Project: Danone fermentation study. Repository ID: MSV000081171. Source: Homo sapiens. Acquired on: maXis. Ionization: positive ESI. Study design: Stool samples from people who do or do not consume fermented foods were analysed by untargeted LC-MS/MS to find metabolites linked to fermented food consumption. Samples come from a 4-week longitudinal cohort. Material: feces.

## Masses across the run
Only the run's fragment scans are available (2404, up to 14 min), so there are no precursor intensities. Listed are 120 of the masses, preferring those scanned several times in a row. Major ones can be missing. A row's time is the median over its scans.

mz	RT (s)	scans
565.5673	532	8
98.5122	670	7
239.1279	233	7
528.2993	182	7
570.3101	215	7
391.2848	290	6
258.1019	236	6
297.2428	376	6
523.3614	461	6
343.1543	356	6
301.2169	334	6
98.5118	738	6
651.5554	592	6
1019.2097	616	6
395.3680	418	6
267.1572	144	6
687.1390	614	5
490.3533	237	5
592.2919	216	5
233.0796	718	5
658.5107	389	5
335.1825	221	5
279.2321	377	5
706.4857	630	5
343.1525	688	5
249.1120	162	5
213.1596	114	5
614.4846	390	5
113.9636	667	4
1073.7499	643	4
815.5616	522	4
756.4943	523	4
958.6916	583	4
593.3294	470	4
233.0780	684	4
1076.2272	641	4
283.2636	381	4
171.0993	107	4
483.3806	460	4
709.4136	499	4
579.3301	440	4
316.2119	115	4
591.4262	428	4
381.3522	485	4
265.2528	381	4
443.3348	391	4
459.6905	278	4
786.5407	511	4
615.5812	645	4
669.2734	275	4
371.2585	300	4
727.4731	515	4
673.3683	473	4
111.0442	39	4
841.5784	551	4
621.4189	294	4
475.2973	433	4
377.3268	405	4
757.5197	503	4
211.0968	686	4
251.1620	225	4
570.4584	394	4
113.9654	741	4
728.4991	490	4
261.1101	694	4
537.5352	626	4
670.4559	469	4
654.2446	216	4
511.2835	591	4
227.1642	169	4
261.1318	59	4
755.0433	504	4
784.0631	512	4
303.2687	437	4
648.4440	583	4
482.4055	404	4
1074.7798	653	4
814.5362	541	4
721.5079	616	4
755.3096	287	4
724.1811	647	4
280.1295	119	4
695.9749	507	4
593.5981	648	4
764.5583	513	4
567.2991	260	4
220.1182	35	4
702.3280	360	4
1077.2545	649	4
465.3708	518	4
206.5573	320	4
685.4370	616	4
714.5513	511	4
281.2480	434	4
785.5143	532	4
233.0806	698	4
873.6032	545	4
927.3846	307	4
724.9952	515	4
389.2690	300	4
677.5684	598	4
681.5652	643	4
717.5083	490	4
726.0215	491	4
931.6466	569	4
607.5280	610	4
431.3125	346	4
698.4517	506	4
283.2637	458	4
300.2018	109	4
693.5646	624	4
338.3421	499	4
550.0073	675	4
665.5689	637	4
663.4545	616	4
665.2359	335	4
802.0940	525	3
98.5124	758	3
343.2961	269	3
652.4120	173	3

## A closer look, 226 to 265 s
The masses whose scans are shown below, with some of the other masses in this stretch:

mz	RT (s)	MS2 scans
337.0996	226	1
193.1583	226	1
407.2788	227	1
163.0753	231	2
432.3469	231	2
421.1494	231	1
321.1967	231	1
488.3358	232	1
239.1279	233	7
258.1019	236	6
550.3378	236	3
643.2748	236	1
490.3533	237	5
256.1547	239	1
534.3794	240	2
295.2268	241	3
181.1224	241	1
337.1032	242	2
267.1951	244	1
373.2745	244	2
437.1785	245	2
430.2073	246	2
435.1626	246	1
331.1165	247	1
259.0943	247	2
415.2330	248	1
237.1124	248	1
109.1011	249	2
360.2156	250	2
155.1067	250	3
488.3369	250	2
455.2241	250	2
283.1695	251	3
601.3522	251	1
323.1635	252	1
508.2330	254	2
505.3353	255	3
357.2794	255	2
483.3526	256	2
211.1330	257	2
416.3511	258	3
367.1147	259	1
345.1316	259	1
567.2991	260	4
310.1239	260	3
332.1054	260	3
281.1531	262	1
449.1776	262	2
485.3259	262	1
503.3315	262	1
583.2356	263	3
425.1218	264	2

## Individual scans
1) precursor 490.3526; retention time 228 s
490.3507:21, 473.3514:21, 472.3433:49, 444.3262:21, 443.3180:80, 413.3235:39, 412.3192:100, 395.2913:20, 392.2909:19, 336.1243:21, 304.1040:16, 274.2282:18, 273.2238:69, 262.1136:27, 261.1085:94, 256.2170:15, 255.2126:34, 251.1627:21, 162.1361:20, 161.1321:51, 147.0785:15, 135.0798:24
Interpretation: Best ion formula, uncertain: C29H48NO5+.

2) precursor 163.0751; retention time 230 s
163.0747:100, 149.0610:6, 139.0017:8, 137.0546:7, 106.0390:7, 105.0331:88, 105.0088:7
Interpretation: Likely formula C10H10O2 ([M+H]+, ion C10H11O2+). This scan alone may not settle the call.
Chance of each structure for C10H10O2 [M+H]+: Allyl benzoate, C=CCOC(=O)c1ccccc1 0.31; Benzoylacetone, CC(=O)CC(=O)c1ccccc1 0.17; 1-(7-methoxycyclohepta-1,3,4,6-tetraen-1-yl)ethanone, COC1=CC=C=CC=C1C(C)=O 0.14; other 0.38
Fragment ions: 105.0331 C7H5O+ loss of C3H6O; 163.0747 precursor

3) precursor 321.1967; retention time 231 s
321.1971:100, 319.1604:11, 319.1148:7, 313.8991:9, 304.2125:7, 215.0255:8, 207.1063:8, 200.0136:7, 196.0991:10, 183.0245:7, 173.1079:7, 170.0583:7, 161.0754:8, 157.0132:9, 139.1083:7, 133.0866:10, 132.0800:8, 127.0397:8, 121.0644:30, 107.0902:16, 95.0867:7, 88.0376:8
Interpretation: Fragments with one fitting formula: 121.0644 C8H9O+.

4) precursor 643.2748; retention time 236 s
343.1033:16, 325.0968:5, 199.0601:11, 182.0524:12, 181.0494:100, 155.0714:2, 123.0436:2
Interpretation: Ion formula C34H43O12+; adduct and structure open. Likely class: Tannins.
Fragment ions: 181.0494 C9H9O4+; 199.0601 C9H11O5+

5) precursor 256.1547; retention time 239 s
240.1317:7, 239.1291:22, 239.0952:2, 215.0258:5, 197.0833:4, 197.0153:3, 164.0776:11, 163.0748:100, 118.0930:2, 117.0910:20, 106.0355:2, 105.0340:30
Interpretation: Likely formula C13H18O4 ([M+NH4]+, ion C13H22NO4+). Likely class: Benzene and substituted derivatives.
Chance of each structure for C13H18O4 [M+NH4]+: 1-(2-hydroxypropoxy)propan-2-yl benzoate, CC(O)COCC(C)OC(=O)c1ccccc1 0.28; 1-(1-hydroxypropan-2-yloxy)propan-2-yl benzoate, CC(CO)OCC(C)OC(=O)c1ccccc1 0.09; 2-(2-hydroxypropoxy)propyl benzoate, CC(O)COC(C)COC(=O)c1ccccc1 0.07; 2-(1-hydroxypropan-2-yloxy)propyl benzoate, CC(CO)OC(C)COC(=O)c1ccccc1 0.03; other 0.53
Fragment ions: 105.0340 C7H5O+; 117.0910 C6H13O2+; 163.0748 C10H11O2+

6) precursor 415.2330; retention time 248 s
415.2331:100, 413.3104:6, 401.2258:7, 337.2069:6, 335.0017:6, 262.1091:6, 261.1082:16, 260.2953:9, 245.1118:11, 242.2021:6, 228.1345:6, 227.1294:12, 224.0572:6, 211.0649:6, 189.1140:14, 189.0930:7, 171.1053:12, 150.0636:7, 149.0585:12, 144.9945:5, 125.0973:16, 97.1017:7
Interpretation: Ion formula C21H35O8+; adduct and structure open. This scan alone may not settle the call.

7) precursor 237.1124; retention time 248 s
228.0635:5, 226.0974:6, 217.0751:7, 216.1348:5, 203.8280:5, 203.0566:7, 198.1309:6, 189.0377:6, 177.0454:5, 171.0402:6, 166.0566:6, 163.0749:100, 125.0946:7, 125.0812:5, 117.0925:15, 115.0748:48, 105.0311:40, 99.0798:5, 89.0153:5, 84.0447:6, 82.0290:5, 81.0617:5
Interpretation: Likely formula C13H16O4 ([M+H]+, ion C13H17O4+).
Chance of each structure for C13H16O4 [M+H]+: CC(=O)COCC(C)OC(=O)c1ccccc1 (in silico) 0.07; CC(=O)COC(C)COC(=O)c1ccccc1 (in silico) 0.03; other 0.90
Fragment ions: 99.0798 C6H11O+; 115.0748 C6H11O2+; 163.0749 C10H11O2+ loss of C3H6O2

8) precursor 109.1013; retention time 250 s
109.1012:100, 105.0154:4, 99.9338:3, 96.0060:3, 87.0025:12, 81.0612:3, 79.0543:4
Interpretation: Best ion formula, uncertain: C8H13+.

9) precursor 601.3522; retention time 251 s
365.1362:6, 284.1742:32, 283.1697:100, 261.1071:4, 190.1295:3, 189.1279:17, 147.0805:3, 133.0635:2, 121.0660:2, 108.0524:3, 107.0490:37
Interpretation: Best ion formula, uncertain: C38H49O6+.
Fragment ions: 107.0490 C7H7O+; 189.1279 C13H17O+; 283.1697 C19H23O2+

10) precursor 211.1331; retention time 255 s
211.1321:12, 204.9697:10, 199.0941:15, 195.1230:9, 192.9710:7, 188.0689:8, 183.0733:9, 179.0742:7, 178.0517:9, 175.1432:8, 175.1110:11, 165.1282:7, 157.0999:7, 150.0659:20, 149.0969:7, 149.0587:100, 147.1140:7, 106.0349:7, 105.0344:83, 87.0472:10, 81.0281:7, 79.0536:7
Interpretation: Best ion formula, uncertain: C12H19O3+.

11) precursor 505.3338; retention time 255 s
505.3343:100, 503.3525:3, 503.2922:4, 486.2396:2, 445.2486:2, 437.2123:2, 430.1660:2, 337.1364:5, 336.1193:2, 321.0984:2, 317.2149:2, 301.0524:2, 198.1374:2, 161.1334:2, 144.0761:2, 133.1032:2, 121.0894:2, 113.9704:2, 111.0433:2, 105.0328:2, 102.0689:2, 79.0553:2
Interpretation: Best ion formula, uncertain: C24H50NaO9+. Another ion of the same compound would help confirm this.

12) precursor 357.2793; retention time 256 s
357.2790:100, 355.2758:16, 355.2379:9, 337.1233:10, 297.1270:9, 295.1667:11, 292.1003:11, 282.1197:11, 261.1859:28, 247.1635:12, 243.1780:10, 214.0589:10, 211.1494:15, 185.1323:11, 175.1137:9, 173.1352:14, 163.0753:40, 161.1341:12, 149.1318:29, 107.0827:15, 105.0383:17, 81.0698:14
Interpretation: Best ion formula, uncertain: C24H37O2+.

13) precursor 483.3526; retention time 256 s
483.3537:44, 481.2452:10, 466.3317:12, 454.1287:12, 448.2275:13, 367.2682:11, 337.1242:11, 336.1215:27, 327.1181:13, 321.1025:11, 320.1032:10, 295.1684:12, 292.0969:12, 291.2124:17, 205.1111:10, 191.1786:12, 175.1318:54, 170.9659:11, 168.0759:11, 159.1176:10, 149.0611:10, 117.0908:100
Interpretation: Likely PPG (8), CC(O)COC(C)COC(C)COC(C)COC(C)COC(C)COC(C)COC(C)CO or a close isomer (C24H50O9, [M+H]+). Likely class: Organooxygen compounds.
Chance of each structure for C24H50O9 [M+H]+: PPG (8), CC(O)COC(C)COC(C)COC(C)COC(C)COC(C)COC(C)COC(C)CO 0.43; CC(O)COC(C)COC(C)COC(C)COCC(C)OCC(C)OCC(C)OCC(C)O 0.04; other 0.53
Fragment ions: 117.0908 C6H13O2+; 159.1176 C12H15+; 175.1318 C9H19O3+; 191.1786 C14H23+; 367.2682 C18H39O7+; 483.3537 precursor

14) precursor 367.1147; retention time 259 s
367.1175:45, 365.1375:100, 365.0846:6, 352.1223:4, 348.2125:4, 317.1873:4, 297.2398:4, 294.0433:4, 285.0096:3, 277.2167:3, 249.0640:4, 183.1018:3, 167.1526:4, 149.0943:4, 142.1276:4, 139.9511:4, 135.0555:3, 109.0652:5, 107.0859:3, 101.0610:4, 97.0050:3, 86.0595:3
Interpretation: Best ion formula, uncertain: C19H20NaO6+. This scan alone may not settle the call. Much of the strong signal is not assigned to this ion.

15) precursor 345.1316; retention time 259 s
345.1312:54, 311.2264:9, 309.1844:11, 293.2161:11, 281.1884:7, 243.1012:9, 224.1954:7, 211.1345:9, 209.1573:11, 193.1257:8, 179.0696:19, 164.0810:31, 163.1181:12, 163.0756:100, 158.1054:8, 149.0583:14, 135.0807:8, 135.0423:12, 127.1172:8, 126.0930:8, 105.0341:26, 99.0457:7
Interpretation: Best ion formula, uncertain: C17H22NaO6+. This scan alone may not settle the call.
Fragment ions: 105.0341 C7H5O+; 135.0423 C6H8NaO2+; 135.0807 C9H11O+; 163.0756 C10H11O2+; 179.0696 C10H11O3+; 243.1012 C15H15O3+; 345.1312 precursor

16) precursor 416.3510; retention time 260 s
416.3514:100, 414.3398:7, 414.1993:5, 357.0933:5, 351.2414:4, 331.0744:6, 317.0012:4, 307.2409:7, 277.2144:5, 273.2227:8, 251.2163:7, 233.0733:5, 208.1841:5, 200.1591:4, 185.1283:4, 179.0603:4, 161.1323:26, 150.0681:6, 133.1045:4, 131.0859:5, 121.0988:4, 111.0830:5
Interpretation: Best ion formula, uncertain: C27H46NO2+. This scan alone may not settle the call.

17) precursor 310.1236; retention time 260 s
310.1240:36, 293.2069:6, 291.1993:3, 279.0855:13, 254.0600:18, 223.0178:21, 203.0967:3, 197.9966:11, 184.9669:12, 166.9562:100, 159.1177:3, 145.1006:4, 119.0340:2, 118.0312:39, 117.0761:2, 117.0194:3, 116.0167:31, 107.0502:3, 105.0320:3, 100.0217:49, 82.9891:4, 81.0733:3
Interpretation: Likely formula C12H24NO4PS ([M+H]+, ion C12H25NO4PS+).
Fragment ions: 82.9891 H4O3P+; 100.0217 C4H6NS+; 116.0167 C4H6NOS+; 118.0312 C4H8NOS+; 166.9562 C3H4O4PS+; 223.0178 C7H12O4PS+ loss of C5H13N; 254.0600 C8H17NO4PS+ loss of C4H8; 310.1240 precursor

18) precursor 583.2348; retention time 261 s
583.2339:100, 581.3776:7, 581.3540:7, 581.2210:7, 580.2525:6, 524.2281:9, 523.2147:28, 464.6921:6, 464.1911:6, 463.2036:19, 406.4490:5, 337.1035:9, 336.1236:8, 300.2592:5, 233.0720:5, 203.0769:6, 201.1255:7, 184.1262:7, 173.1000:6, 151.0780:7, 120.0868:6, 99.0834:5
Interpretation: Ion formula C26H40NaO13+; adduct and structure open. This scan alone may not settle the call.

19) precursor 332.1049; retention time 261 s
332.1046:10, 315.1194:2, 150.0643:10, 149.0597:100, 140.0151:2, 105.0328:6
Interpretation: Appears at about the same time as scan 17, and together they fit one molecule, C12H24NO4PS, as [M+H]+ there and [M+Na]+ here. Without that clue: Best ion formula, uncertain: C18H19ClNO3+. This scan alone may not settle the call.
Fragment ions: 105.0328 C7H5O+; 149.0597 C9H9O2+; 332.1046 precursor

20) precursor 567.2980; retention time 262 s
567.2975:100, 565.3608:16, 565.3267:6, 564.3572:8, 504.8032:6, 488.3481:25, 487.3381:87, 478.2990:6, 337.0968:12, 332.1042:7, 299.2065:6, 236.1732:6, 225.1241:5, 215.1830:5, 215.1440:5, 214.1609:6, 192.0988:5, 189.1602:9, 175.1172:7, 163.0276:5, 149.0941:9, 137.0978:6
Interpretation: Best ion formula, uncertain: C30H47O8S+. This scan alone may not settle the call.

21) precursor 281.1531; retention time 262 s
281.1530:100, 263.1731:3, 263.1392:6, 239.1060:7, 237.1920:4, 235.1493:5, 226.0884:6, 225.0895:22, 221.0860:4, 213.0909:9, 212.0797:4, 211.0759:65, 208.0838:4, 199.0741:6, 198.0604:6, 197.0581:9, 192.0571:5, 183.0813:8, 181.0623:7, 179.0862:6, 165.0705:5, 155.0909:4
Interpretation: Best ion formula, uncertain: C19H21O2+.
Chance of each structure for C19H20O2 [M+H]+: 4-O-Methylhonokiol, C=CCc1ccc(O)c(-c2ccc(OC)c(CC=C)c2)c1 0.25; 5-phenyl-3-prop-2-enyl-2-propoxybenzaldehyde, C=CCc1cc(-c2ccccc2)cc(C=O)c1OCCC 0.03; other 0.72
Fragment ions: 165.0705 C13H9+; 179.0862 C14H11+; 183.0813 C13H11O+ loss of C6H10O; 211.0759 C14H11O2+ loss of C5H10; 213.0909 C14H13O2+ loss of C5H8; 239.1060 C16H15O2+ loss of C3H6; 281.1530 precursor

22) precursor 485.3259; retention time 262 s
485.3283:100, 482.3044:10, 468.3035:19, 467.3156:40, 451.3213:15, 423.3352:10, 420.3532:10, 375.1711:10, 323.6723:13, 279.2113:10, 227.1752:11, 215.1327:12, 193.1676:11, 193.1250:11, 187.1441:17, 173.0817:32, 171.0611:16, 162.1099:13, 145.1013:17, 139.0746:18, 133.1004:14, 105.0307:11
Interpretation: Ion formula C30H45O5+; adduct and structure open.

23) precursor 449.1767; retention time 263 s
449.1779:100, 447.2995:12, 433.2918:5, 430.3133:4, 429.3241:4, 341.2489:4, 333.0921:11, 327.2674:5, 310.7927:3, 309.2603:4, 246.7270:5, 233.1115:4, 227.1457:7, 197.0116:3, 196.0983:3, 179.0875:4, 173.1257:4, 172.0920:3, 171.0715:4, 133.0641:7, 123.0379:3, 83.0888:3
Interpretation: Best ion formula, uncertain: C21H30NaO9+. This scan alone may not settle the call.

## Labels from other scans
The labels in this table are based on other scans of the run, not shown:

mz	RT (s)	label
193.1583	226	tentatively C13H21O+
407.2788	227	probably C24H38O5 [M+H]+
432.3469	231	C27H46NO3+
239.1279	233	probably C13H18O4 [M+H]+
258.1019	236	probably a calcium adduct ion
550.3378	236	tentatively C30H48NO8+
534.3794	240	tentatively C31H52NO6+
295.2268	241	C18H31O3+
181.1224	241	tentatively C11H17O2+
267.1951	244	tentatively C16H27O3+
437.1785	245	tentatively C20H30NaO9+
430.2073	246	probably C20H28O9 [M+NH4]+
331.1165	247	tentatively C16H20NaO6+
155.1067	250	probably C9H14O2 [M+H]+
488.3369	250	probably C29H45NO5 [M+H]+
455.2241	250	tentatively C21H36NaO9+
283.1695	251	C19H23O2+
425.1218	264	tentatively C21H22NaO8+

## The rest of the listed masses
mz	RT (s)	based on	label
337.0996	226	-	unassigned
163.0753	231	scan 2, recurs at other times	probably C10H10O2 [M+H]+ (perhaps background, or a peak's tail)
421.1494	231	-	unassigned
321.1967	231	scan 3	unassigned
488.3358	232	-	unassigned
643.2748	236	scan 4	C34H43O12+
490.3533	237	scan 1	tentatively C29H48NO5+
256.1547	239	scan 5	probably C13H18O4 [M+NH4]+
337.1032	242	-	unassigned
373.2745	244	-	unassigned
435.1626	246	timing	probably [M+Na]+ of the molecule that gives 430.2073 (C20H28O9)
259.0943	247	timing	probably [M+Na]+ of the molecule that gives 237.1124 (C13H16O4)
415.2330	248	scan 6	probably C21H35O8+
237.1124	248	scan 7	probably C13H16O4 [M+H]+
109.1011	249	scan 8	tentatively C8H13+
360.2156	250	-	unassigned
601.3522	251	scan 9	tentatively C38H49O6+
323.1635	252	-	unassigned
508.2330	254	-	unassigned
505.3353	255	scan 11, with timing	probably [M+Na]+ of the molecule that gives 483.3526 (likely PPG (8) or an isomer), usually a lab contaminant
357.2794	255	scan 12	tentatively C24H37O2+
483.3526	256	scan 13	likely PPG (8) or an isomer, C24H50O9 [M+H]+, usually a lab contaminant
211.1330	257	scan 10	tentatively C12H19O3+
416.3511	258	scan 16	tentatively C27H46NO2+
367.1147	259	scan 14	tentatively C19H20NaO6+ (the spectrum may be mixed)
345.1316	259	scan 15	tentatively C17H22NaO6+
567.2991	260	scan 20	tentatively C30H47O8S+
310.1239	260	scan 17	probably C12H24NO4PS [M+H]+
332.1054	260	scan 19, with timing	tentatively C18H19ClNO3+, though it may just be [M+Na]+ of the molecule that gives 310.1239 (C12H24NO4PS)
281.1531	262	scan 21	tentatively C19H21O2+
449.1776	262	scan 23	tentatively C21H30NaO9+
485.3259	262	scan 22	probably C30H45O5+
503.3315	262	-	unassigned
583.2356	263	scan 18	probably C26H40NaO13+

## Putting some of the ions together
- At 246 s, 2 masses probably come from one molecule, C20H28O9: 430.2073 [M+NH4]+ and 435.1626 [M+Na]+.
- At 248 s, 2 masses probably come from one molecule, C13H16O4: 237.1124 [M+H]+ and 259.0943 [M+Na]+.
- At 256 s, 2 masses probably come from one molecule, likely PPG (8) or an isomer (C24H50O9), usually a lab contaminant: 483.3526 [M+H]+ and 505.3353 [M+Na]+.